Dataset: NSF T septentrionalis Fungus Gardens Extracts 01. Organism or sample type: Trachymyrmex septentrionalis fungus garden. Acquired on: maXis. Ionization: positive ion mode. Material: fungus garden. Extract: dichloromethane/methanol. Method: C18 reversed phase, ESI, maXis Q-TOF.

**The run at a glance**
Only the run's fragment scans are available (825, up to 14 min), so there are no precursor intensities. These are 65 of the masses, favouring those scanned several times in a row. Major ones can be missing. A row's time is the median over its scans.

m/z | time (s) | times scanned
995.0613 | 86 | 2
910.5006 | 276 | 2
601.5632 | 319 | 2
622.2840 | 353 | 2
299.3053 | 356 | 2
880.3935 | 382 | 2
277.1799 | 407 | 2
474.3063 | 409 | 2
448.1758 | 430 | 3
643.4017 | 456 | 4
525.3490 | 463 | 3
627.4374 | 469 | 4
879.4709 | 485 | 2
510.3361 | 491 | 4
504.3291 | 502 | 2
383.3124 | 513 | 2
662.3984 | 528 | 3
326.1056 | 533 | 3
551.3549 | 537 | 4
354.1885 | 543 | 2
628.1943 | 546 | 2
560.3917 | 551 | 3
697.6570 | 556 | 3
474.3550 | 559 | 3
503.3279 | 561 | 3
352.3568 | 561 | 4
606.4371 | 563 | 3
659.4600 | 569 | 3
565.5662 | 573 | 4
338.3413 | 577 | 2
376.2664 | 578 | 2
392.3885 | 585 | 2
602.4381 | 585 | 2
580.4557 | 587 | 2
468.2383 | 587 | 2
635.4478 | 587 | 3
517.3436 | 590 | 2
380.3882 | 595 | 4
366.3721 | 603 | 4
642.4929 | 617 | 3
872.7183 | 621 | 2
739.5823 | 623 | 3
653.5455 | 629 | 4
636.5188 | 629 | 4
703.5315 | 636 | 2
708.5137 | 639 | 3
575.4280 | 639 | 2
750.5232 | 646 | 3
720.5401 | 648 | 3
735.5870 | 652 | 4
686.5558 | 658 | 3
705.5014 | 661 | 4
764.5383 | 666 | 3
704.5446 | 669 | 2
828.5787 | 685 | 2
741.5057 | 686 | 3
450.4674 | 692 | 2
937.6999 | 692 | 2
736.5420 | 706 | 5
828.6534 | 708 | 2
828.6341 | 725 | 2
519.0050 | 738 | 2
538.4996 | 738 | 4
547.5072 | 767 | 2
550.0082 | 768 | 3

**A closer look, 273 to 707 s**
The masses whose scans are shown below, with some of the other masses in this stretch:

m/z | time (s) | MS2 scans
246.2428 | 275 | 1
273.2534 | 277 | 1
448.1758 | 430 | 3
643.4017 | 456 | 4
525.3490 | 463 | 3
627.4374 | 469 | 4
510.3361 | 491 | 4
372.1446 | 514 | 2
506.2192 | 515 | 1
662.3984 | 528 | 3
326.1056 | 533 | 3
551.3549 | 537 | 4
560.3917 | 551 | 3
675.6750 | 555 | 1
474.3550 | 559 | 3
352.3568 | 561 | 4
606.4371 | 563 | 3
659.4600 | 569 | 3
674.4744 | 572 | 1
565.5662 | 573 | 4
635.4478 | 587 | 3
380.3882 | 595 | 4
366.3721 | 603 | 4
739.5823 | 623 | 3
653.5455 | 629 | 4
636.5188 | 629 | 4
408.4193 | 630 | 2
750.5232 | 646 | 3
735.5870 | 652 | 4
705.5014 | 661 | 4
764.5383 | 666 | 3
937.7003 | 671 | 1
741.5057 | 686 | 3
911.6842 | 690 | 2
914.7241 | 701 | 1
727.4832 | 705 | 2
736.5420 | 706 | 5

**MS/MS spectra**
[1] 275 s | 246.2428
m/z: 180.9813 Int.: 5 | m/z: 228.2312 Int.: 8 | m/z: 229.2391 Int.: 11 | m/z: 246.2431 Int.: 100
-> Ion formula C14H32NO2+; adduct and structure open.
Peak formulas, by exact mass:
- 228.2312 C14H30NO+
- 246.2431 precursor

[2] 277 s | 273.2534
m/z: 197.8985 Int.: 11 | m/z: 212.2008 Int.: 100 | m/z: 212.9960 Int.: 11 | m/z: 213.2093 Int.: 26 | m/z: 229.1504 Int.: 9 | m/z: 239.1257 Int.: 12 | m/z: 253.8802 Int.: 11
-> Ion formula probably C15H33N2O2+.
Peak formulas, by exact mass:
- 212.2008 C13H26NO+

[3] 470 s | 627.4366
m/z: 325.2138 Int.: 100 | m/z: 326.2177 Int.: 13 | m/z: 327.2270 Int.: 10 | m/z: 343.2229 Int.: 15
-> Ion formula C40H60NaO4+; adduct and structure open.
Peak formulas, by exact mass:
- 325.2138 C20H30NaO2+
- 343.2229 C20H32NaO3+

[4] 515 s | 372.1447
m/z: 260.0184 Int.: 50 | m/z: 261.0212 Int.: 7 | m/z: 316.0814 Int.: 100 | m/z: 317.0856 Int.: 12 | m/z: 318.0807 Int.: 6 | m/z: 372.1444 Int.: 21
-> Ion C21H26NOS2+, likely [M+H]+ of C21H25NOS2; structure open.
Peak formulas, by exact mass:
- 260.0184 C13H10NOS2+
- 316.0814 C17H18NOS2+
- 372.1444 precursor
Structure candidates for C21H25NOS2 [M+H]+, most likely first:
- CC(C)(C)c1cc(Sc2nc3ccccc3s2)cc(C(C)(C)C)c1O (in silico): 0.19
- CC(C)(C)c1cc(Sc2nc3ccccc3s2)c(O)c(C(C)(C)C)c1 (in silico): 0.04
- other: 0.77

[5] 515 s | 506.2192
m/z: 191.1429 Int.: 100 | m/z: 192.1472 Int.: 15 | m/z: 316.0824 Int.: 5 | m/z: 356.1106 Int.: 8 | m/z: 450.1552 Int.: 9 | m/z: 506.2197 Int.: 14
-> Ion formula probably C30H36NO2S2+.
Peak formulas, by exact mass:
- 191.1429 C13H19O+
- 316.0824 C17H18NOS2+
- 356.1106 C23H18NOS+
- 450.1552 C26H28NO2S2+
- 506.2197 precursor

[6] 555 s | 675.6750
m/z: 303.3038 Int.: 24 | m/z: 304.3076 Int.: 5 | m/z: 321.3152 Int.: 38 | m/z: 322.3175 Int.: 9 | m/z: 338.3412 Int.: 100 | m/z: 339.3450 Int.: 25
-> Ion formula C44H87N2O2+; adduct and structure open.
Peak formulas, by exact mass:
- 303.3038 C22H39+
- 321.3152 C22H41O+
- 338.3412 C22H44NO+

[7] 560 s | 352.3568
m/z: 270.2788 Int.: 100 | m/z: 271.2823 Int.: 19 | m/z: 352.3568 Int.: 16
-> Ion C23H46NO+, likely [M+H]+ of C23H45NO; structure open.
Peak formulas, by exact mass:
- 270.2788 C17H36NO+
- 352.3568 precursor
Structure candidates for C23H45NO [M+H]+, most likely first:
- N-cyclohexylheptadecanamide, CCCCCCCCCCCCCCCCC(=O)NC1CCCCC1: 0.25
- CCCCCCCCCCCCCCCC(=O)N(C)C1CCCCC1 (in silico): 0.04
- other: 0.71

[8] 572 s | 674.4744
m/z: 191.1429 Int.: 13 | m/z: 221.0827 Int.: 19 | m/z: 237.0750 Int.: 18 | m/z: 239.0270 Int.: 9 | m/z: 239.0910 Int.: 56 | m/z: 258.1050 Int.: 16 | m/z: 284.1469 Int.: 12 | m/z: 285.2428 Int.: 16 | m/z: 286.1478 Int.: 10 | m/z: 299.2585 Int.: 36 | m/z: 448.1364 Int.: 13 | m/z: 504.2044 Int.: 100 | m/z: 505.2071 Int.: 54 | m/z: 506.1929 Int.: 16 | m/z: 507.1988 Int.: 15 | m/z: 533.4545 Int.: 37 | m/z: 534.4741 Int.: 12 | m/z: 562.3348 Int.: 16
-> Lipid: PE 31:2 (C36H68NO8P, [M+H]+). Sum composition; the individual chains are not resolved.
Peak formulas, by exact mass:
- 191.1429 C13H19O+
- 221.0827 C15H11NO+•
- 237.0750 C12H13O5+
- 239.0910 C12H15O5+
- 285.2428 C17H33O3+
- 299.2585 C18H35O3+
- 533.4545 C34H61O4+

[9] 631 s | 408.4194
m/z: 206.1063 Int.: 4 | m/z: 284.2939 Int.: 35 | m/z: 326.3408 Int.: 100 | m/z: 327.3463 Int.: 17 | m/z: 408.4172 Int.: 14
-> Ion C27H54NO+, likely [M+H]+ of C27H53NO; structure open. Likely class: Fatty Acyls.
Peak formulas, by exact mass:
- 284.2939 C18H38NO+
- 326.3408 C21H44NO+
- 408.4172 precursor

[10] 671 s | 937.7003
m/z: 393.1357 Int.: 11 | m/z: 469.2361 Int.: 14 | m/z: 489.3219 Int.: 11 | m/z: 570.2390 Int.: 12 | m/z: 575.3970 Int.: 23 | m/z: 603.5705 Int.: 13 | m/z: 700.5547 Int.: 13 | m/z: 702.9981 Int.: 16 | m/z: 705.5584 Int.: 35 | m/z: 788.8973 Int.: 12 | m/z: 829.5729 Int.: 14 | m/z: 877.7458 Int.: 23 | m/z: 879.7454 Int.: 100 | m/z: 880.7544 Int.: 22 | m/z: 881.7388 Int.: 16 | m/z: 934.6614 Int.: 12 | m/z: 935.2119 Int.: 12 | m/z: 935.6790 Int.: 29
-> Ion formula probably C53H98N2O9P+. Some main peaks are unassigned, so the spectrum may be mixed.

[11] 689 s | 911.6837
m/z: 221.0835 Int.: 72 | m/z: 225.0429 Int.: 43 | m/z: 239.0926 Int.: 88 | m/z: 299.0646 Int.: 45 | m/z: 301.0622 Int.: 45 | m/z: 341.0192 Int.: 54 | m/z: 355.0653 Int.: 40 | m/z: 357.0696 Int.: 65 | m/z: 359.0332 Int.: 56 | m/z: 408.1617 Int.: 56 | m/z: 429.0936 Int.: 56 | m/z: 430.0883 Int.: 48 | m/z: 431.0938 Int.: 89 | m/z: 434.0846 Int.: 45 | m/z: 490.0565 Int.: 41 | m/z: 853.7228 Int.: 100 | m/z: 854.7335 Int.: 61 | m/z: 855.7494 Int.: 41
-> Ion formula probably C51H96N2O9P+.

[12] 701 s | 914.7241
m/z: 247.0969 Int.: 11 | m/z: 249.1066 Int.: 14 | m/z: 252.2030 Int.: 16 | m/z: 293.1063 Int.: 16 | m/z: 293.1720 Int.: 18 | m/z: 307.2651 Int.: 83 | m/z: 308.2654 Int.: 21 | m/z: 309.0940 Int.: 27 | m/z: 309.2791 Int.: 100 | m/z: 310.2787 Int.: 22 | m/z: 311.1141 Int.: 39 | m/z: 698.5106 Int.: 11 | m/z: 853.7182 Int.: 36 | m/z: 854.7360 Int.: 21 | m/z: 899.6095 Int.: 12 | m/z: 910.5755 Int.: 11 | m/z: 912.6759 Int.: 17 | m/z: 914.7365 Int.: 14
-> Ion formula probably C59H96NO6+.

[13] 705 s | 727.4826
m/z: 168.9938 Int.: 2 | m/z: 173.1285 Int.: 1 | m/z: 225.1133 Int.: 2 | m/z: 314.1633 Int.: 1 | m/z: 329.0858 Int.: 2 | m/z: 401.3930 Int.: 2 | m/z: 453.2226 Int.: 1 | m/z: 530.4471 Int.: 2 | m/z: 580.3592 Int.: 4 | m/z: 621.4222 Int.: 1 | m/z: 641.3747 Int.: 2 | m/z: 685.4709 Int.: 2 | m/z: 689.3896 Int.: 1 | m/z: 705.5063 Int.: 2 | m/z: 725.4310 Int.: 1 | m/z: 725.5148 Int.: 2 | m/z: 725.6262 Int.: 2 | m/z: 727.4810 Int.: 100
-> Precursor loses C2H2O to 685.4709.

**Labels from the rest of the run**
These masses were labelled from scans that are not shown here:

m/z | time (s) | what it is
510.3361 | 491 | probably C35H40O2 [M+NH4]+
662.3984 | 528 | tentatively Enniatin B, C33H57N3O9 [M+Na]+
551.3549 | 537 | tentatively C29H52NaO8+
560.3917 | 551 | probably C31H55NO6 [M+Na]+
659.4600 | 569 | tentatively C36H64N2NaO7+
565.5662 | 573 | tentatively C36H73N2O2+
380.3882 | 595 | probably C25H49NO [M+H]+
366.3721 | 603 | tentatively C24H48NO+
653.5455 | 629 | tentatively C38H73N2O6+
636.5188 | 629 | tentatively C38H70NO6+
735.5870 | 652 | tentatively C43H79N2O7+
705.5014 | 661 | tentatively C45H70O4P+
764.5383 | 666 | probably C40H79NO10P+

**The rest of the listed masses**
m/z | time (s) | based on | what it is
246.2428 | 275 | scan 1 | C14H32NO2+
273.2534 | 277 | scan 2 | tentatively C15H33N2O2+
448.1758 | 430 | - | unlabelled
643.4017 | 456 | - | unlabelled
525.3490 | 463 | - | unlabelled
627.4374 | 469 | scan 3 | C40H60NaO4+
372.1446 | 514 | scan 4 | probably C21H25NOS2 [M+H]+
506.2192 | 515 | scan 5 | tentatively C30H36NO2S2+
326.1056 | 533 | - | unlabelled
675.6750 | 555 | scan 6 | C44H87N2O2+
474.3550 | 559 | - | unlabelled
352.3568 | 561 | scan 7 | probably C23H45NO [M+H]+
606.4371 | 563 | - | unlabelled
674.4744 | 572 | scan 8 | PE 31:2, C36H68NO8P [M+H]+
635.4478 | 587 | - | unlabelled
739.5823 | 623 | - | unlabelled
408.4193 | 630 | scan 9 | probably C27H53NO [M+H]+
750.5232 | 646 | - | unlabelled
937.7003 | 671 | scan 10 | tentatively C53H98N2O9P+ (the spectrum may be mixed)
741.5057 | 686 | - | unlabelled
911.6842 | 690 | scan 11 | tentatively C51H96N2O9P+
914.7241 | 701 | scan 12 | tentatively C59H96NO6+
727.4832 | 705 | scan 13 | unlabelled
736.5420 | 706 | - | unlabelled